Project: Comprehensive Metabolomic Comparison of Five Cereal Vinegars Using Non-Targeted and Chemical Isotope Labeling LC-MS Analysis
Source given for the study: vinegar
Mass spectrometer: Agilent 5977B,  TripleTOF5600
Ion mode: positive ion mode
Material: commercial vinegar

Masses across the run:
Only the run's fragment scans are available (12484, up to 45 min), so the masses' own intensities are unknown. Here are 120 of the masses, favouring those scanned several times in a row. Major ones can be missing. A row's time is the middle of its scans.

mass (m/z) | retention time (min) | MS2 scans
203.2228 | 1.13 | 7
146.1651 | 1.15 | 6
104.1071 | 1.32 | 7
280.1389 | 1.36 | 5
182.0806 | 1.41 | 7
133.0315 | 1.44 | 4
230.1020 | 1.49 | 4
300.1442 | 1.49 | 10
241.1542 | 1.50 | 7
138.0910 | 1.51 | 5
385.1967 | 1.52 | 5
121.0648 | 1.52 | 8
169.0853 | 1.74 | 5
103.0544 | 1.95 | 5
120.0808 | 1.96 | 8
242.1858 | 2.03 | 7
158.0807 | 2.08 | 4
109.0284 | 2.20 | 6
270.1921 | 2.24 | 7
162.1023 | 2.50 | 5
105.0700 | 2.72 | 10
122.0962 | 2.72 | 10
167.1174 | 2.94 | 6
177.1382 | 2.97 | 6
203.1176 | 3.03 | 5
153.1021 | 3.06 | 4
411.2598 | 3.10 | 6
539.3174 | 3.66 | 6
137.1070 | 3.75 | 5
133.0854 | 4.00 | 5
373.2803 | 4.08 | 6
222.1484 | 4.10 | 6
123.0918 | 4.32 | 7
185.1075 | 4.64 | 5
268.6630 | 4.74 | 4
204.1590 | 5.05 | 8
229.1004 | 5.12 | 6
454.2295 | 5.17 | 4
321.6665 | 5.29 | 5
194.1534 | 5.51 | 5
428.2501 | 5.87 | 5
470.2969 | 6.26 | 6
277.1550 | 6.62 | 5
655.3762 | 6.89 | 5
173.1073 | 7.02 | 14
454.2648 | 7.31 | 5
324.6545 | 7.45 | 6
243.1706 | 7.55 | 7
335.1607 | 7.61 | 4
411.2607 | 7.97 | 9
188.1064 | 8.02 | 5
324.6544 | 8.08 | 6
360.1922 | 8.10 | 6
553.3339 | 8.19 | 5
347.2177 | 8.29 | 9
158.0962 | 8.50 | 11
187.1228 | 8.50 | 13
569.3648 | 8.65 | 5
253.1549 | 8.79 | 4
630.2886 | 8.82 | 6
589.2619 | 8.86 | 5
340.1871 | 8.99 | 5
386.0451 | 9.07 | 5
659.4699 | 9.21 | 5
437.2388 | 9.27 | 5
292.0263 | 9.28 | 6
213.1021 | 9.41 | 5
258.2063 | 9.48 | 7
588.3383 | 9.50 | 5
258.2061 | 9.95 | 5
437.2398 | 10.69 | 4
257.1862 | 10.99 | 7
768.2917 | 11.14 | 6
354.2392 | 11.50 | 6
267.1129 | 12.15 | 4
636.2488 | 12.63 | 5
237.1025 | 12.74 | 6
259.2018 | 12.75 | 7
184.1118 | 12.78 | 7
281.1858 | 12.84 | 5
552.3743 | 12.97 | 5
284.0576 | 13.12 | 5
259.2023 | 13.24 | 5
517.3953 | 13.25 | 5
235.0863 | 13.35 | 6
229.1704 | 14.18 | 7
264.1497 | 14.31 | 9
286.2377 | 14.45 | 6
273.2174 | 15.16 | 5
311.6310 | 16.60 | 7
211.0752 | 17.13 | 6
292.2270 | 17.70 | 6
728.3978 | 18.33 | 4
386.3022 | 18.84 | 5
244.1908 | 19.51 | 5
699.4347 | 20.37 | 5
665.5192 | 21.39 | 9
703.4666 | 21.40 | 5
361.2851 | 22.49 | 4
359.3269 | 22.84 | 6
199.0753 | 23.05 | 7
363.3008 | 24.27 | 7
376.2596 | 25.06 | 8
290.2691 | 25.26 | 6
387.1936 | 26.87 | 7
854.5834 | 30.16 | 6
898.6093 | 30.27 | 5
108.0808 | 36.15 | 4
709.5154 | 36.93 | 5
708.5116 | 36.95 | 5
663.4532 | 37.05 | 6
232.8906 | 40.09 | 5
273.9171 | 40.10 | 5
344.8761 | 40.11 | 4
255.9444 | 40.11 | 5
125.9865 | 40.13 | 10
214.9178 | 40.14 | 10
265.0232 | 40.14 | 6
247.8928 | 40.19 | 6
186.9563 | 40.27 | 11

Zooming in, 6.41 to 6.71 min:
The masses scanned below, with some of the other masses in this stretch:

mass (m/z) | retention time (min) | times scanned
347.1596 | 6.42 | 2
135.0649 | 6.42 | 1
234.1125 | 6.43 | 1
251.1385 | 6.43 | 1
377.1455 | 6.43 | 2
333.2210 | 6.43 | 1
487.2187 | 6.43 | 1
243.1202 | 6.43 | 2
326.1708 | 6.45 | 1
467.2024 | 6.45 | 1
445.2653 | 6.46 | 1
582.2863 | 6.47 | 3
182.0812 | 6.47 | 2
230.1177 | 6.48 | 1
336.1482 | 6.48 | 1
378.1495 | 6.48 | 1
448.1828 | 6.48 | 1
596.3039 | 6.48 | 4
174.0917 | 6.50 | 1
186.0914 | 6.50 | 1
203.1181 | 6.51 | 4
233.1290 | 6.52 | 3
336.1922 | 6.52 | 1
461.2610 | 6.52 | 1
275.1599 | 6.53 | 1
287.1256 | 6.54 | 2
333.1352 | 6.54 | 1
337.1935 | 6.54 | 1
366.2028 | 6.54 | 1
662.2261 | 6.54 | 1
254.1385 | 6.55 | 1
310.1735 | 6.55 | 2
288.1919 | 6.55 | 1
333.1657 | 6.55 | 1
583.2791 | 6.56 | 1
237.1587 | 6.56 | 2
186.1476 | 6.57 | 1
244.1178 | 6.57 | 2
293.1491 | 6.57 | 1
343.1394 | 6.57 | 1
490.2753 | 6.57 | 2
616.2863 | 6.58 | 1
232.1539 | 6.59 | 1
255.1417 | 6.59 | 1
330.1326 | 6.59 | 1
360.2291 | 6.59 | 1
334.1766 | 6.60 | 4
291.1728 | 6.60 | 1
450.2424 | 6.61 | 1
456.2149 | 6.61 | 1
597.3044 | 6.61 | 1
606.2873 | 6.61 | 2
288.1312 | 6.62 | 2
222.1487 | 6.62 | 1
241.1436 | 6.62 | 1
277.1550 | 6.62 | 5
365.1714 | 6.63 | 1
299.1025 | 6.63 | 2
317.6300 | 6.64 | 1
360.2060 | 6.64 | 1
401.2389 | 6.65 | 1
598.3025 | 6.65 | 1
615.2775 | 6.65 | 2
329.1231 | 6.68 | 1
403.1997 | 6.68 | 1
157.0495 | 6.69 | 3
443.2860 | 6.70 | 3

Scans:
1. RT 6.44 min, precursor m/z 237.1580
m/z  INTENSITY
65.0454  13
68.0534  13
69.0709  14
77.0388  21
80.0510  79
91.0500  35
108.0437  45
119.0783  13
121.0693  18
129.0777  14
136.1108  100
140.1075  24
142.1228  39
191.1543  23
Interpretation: Fragments with one fitting formula: 77.0388 C6H5+, 69.0709 C5H9+. No formula scored well. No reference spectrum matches.

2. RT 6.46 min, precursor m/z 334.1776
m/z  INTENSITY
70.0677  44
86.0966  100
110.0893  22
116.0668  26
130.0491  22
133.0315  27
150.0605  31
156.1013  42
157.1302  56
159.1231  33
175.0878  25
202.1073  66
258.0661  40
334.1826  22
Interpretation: Fragments with one fitting formula: 86.0966 C5H12N+. No formula scored well. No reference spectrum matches.

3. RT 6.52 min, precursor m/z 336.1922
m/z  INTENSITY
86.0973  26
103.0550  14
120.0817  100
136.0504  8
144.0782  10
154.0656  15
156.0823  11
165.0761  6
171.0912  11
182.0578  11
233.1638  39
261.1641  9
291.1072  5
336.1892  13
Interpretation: Ion formula probably C17H26N3O4+.
Candidates for C17H25N3O4 [M+H]+, with the chance of each: Phe-Ile-Gly, CCC(C)C(NC(=O)C(N)Cc1ccccc1)C(=O)NCC(=O)O, p=0.20 | Phe-Leu-Gly, CC(C)CC(NC(=O)C(N)Cc1ccccc1)C(=O)NCC(=O)O, p=0.09 | Phe-Gly-Ile, CCC(C)C(NC(=O)CNC(=O)C(N)Cc1ccccc1)C(=O)O, p=0.09 | Leu-Phe-Gly, CC(C)CC(N)C(=O)NC(Cc1ccccc1)C(=O)NCC(=O)O, p=0.08 | Phe-Gly-Leu, CC(C)CC(NC(=O)CNC(=O)C(N)Cc1ccccc1)C(=O)O, p=0.04 | other, p=0.50
Annotated peaks: 336.1892: C17H26N3O4+ precursor | 233.1638: C14H21N2O+ | 182.0578: C9H10O4+• | 171.0912: C11H11N2+ | 154.0656: C11H8N+ | 136.0504: C6H6N3O+ | 120.0817: C8H10N+ | 103.0550: C8H7+ | 86.0973: C5H12N+

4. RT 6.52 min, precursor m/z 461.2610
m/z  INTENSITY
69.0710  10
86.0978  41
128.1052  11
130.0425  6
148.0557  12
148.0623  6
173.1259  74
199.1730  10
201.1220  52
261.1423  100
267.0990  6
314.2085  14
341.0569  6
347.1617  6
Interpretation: Fragments with one fitting formula: 69.0710 C5H9+. No formula scored well. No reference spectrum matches.

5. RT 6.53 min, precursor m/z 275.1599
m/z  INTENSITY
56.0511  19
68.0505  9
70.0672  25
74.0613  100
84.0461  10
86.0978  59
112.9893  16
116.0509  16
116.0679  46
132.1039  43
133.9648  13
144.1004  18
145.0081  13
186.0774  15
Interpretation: Ion formula C12H23N2O5+; adduct and structure open. This scan alone may not settle the call.

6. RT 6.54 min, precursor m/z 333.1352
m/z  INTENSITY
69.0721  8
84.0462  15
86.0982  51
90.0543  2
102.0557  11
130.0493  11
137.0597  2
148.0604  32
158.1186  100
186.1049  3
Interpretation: Fragments with one fitting formula: 158.1186 C8H16NO2+, 102.0557 C4H8NO2+. No formula scored well. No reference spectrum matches.

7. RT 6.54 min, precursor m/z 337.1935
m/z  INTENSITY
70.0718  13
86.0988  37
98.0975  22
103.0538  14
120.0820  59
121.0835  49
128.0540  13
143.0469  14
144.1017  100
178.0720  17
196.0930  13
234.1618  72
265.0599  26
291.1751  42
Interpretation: Fragments with one fitting formula: 120.0820 C8H10N+, 103.0538 C8H7+, 98.0975 C6H12N+. No formula scored well. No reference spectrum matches.

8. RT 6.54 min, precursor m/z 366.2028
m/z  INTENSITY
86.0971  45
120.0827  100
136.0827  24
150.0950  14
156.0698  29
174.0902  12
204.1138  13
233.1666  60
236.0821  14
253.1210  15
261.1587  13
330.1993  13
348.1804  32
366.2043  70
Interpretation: Ion formula probably C18H28N3O5+.

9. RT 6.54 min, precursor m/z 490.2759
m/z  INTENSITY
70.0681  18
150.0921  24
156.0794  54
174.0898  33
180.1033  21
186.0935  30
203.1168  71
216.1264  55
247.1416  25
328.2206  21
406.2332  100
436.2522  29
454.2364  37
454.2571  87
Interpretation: Ion formula probably C22H40N3O9+. The call may need more than this one scan.
Annotated peaks: 454.2571: C22H36N3O7+ | 436.2522: C20H38NO9+ | 406.2332: C21H32N3O5+ | 216.1264: C13H16N2O+• | 203.1168: C12H15N2O+ | 180.1033: C10H14NO2+ | 150.0921: C9H12NO+

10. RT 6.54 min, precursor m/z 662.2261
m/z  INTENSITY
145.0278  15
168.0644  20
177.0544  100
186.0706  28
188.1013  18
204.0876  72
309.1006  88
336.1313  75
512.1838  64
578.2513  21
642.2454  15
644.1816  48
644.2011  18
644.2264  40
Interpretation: Ion formula probably C28H40NO17+.
Annotated peaks: 512.1838: C16H34NO17+ | 336.1313: C13H22NO9+ | 309.1006: C18H15NO4+• | 204.0876: C8H14NO5+ | 177.0544: C10H9O3+ | 168.0644: C8H10NO3+ | 145.0278: C9H5O2+

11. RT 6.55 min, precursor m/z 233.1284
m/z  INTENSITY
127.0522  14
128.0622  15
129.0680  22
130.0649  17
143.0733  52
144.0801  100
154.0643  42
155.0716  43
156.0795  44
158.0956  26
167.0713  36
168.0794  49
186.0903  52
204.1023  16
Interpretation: Ion C13H17N2O2+, likely [M+H]+ of C13H16N2O2; structure open.
Annotated peaks: 204.1023: C12H14NO2+ | 186.0903: C12H12NO+ | 158.0956: C11H12N+ | 154.0643: C11H8N+ | 144.0801: C10H10N+ | 143.0733: C10H9N+• | 130.0649: C9H8N+ | 128.0622: C10H8+•

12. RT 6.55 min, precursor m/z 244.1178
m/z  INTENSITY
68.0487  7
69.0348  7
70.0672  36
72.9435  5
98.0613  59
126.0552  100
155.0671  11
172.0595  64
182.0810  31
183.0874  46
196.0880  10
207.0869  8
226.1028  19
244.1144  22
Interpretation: Ion formula C11H18NO5+; adduct and structure open. This scan alone may not settle the call.
Annotated peaks: 182.0810: C9H12NO3+ | 172.0595: C7H10NO4+ | 126.0552: C6H8NO2+ | 68.0487: C4H6N+

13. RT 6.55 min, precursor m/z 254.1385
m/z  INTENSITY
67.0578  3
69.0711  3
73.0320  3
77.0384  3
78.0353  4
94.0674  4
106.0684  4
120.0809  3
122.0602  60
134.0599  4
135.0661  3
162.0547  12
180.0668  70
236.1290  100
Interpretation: Ion C13H20NO4+, likely [M+H]+ of C13H19NO4; structure open.
Annotated peaks: 236.1290: C13H18NO3+ | 180.0668: C9H10NO3+ | 122.0602: C7H8NO+

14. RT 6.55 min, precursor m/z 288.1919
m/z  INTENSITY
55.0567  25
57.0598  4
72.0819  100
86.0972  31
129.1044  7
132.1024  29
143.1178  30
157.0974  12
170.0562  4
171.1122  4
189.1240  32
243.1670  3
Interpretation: Ion C13H26N3O4+, likely [M+H]+ of C13H25N3O4; structure open. Class: Polypeptides.
Candidates for C13H25N3O4 [M+H]+, with the chance of each: Val-Gly-Ile, CCC(C)C(NC(=O)CNC(=O)C(N)C(C)C)C(=O)O, p=0.20 | Val-Gly-Leu, CC(C)CC(NC(=O)CNC(=O)C(N)C(C)C)C(=O)O, p=0.09 | other, p=0.71
Annotated peaks: 189.1240: C8H17N2O3+ | 171.1122: C8H15N2O2+ | 157.0974: C7H13N2O2+ | 143.1178: C7H15N2O+ | 132.1024: C6H14NO2+ | 86.0972: C5H12N+ | 72.0819: C4H10N+

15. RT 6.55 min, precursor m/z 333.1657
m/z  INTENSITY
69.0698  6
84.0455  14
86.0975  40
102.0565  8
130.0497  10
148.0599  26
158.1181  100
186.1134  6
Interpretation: Ion C14H25N2O7+, likely [M+H]+ of C14H24N2O7; structure open. Class: Polypeptides.
Candidates for C14H24N2O7 [M+H]+, with the chance of each: CCC(C)C(NC(=O)C(C)O)C(=O)NC(CCC(=O)O)C(=O)O (in silico), p=0.20 | other, p=0.80
Annotated peaks: 186.1134: C9H16NO3+ | 158.1181: C8H16NO2+ | 148.0599: C5H10NO4+ | 130.0497: C5H8NO3+ | 86.0975: C5H12N+ | 84.0455: C4H6NO+ | 69.0698: C5H9+

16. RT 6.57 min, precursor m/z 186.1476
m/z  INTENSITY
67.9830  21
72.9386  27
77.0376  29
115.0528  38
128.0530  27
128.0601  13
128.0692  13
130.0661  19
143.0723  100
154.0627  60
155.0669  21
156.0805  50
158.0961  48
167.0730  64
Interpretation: No formula scored well. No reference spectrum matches.

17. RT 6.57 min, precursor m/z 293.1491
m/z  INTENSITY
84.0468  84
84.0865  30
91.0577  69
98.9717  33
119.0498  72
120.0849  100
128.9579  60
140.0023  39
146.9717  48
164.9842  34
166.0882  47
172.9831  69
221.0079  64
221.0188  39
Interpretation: Ion formula probably C13H22N2NaO4+. Another ion of the same compound would help confirm this. Some main peaks are unassigned, so the spectrum may be mixed.

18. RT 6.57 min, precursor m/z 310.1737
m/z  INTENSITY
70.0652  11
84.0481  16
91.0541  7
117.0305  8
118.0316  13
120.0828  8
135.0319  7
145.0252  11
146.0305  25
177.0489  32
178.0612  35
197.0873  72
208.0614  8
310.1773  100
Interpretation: Fragments with one fitting formula: 91.0541 C7H7+, 70.0652 C4H8N+. No formula scored well. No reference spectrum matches.

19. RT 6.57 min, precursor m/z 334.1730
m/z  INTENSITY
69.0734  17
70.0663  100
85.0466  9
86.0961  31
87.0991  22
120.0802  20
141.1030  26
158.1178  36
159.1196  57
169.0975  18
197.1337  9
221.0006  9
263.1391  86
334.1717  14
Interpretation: Fragments with one fitting formula: 141.1030 C7H13N2O+, 86.0961 C5H12N+, 70.0663 C4H8N+. No formula scored well. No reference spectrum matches.

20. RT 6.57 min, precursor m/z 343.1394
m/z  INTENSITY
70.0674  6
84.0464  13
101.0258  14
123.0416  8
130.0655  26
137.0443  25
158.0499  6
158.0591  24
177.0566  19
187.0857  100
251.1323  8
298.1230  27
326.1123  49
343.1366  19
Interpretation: Level 4: C13H25N2O5P | [M+Na]+.
Annotated peaks: 343.1366: C13H25N2NaO5P+ precursor | 326.1123: C13H22NNaO5P+ | 158.0591: C10H8NO+ | 130.0655: C9H8N+ | 123.0416: C5H8NaO2+

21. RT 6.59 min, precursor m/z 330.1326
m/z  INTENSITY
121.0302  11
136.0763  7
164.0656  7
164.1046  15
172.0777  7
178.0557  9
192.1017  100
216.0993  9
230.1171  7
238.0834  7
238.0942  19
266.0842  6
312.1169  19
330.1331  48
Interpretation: Ion formula probably C18H20NO5+.
Annotated peaks: 330.1331: C18H20NO5+ precursor | 230.1171: C14H16NO2+ | 192.1017: C11H14NO2+ | 136.0763: C8H10NO+

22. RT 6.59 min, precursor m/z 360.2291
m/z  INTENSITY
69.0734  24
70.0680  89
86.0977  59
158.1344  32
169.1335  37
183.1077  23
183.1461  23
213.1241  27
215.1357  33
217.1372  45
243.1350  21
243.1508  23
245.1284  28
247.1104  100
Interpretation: Fragments with one fitting formula: 86.0977 C5H12N+. No formula scored well. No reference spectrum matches.

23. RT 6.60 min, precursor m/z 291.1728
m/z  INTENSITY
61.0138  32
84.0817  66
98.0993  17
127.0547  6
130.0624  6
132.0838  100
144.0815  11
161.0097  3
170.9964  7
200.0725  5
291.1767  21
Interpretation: Ion C13H27N2O3S+, likely [M+H]+ of C13H26N2O3S; structure open. Class: Carboxylic acids and derivatives.
Annotated peaks: 291.1767: C13H27N2O3S+ precursor | 144.0815: C10H10N+ | 132.0838: C6H14NS+ | 127.0547: C10H7+ | 84.0817: C5H10N+

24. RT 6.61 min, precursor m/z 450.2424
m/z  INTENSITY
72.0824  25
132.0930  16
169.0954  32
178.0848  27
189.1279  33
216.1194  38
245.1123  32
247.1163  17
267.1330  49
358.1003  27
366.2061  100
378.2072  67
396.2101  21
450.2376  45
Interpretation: Neutral losses: 3 H2O to 396.2101. No formula scored well. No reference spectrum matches.

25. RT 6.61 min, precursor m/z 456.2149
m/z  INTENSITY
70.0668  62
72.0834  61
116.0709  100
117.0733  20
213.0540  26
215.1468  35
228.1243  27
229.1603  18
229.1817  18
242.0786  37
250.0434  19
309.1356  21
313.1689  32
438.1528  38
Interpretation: Fragments with one fitting formula: 116.0709 C5H10NO2+. No formula scored well. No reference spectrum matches.

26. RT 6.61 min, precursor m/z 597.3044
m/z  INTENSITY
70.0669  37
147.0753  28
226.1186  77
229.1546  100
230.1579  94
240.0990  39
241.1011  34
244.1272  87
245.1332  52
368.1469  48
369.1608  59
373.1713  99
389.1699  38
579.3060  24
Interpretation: Ion C26H42N7O9+, likely [M+H]+ of C26H41N7O9; structure open. The selected precursor is its M+1 isotope peak.

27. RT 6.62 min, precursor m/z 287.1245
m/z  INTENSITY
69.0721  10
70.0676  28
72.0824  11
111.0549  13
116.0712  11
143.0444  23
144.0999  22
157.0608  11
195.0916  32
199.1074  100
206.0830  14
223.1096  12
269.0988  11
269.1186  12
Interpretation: Neutral losses: CH2O2 + H2O to 223.1096. Fragments with one fitting formula: 143.0444 C5H7N2O3+, 116.0712 C5H10NO2+, 111.0549 C5H7N2O+. No formula scored well. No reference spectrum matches.

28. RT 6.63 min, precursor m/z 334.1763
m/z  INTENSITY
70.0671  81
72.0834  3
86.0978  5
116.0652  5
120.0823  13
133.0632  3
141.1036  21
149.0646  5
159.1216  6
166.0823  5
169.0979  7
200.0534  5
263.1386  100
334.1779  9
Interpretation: Ion formula C17H24N3O4+; adduct and structure open. This scan alone may not settle the call.

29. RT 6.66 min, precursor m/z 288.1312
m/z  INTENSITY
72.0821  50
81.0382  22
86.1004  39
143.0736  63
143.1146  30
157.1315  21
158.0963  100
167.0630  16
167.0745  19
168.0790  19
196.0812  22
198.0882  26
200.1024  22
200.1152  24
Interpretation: Ion formula probably C13H19N3NaO3+.
Annotated peaks: 200.1152: C10H15N3Na+ | 200.1024: C8H14N3O3+ | 168.0790: C10H11NNa+ | 158.0963: C11H12N+ | 143.0736: C10H9N+•

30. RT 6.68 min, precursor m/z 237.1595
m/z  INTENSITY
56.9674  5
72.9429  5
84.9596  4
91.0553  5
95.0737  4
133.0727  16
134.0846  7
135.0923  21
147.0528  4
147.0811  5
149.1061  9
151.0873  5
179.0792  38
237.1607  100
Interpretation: Ion formula probably C13H21N2O2+.

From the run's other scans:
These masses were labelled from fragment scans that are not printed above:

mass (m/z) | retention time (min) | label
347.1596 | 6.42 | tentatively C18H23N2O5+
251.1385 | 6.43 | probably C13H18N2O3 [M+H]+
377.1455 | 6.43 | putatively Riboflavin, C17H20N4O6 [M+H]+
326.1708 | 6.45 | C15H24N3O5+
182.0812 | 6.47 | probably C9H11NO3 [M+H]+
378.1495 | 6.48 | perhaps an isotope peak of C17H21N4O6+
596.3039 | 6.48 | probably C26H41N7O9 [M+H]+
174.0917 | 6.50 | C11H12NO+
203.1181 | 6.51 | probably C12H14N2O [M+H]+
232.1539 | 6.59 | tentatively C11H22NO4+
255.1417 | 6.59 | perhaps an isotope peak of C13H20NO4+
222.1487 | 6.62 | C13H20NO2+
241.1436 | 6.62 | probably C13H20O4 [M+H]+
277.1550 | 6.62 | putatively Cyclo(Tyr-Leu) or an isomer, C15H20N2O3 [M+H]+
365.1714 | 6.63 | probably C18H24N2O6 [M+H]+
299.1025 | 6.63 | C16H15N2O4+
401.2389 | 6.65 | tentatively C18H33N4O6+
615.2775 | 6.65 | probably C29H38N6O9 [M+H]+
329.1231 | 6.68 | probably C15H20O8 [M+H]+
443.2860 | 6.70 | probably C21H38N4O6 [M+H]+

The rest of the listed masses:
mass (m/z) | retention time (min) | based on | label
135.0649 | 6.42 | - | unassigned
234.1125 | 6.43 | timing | probably [M+H-NH3]+ of the molecule that gives 251.1385 (C13H18N2O3)
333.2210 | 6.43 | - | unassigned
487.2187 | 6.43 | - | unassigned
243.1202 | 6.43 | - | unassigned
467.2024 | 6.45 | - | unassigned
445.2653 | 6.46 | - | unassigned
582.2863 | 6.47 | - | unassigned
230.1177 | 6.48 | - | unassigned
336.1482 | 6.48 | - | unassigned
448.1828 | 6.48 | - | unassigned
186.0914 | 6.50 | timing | probably [M+H-NH3]+ of the molecule that gives 203.1181 (C12H14N2O)
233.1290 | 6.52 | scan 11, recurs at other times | probably C13H16N2O2 [M+H]+ (perhaps background, or a peak's tail)
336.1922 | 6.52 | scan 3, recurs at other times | tentatively C17H26N3O4+ (perhaps background, or a peak's tail)
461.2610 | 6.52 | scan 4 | unassigned
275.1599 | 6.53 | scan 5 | probably C12H23N2O5+
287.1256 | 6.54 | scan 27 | unassigned
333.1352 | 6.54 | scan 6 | unassigned
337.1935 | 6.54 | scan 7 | unassigned
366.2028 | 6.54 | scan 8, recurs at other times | tentatively C18H28N3O5+ (perhaps background, or a peak's tail)
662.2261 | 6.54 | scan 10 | tentatively C28H40NO17+
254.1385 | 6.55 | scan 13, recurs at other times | probably C13H19NO4 [M+H]+ (perhaps background, or a peak's tail)
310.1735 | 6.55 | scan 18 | unassigned
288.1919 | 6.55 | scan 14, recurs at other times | probably C13H25N3O4 [M+H]+ (perhaps background, or a peak's tail)
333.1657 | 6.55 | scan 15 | probably C14H24N2O7 [M+H]+
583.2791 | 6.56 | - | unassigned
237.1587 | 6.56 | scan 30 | tentatively C13H21N2O2+
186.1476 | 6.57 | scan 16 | unassigned
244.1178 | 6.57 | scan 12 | probably C11H18NO5+
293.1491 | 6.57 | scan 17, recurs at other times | tentatively C13H22N2NaO4+ (the spectrum may be mixed) (perhaps background, or a peak's tail)
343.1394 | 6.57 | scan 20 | probably C13H25N2O5P [M+Na]+
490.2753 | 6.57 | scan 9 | tentatively C22H40N3O9+
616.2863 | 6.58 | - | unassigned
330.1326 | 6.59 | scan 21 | tentatively C18H20NO5+
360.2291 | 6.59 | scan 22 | unassigned
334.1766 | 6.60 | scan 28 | probably C17H24N3O4+
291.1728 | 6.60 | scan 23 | probably C13H26N2O3S [M+H]+
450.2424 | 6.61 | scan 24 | unassigned
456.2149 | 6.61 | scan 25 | unassigned
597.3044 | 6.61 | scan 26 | perhaps an isotope peak of C26H42N7O9+
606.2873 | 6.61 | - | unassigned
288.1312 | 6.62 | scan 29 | tentatively C13H19N3NaO3+
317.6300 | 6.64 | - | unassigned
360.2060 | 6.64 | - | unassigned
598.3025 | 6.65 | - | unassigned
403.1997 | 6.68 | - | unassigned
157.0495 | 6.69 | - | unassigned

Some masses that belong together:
- At 6.43 min, 2 masses probably come from one molecule, C13H18N2O3: 251.1385 [M+H]+ and 234.1125 [M+H-NH3]+.
- At 6.51 min, 2 masses probably come from one molecule, C12H14N2O: 203.1181 [M+H]+ and 186.0914 [M+H-NH3]+.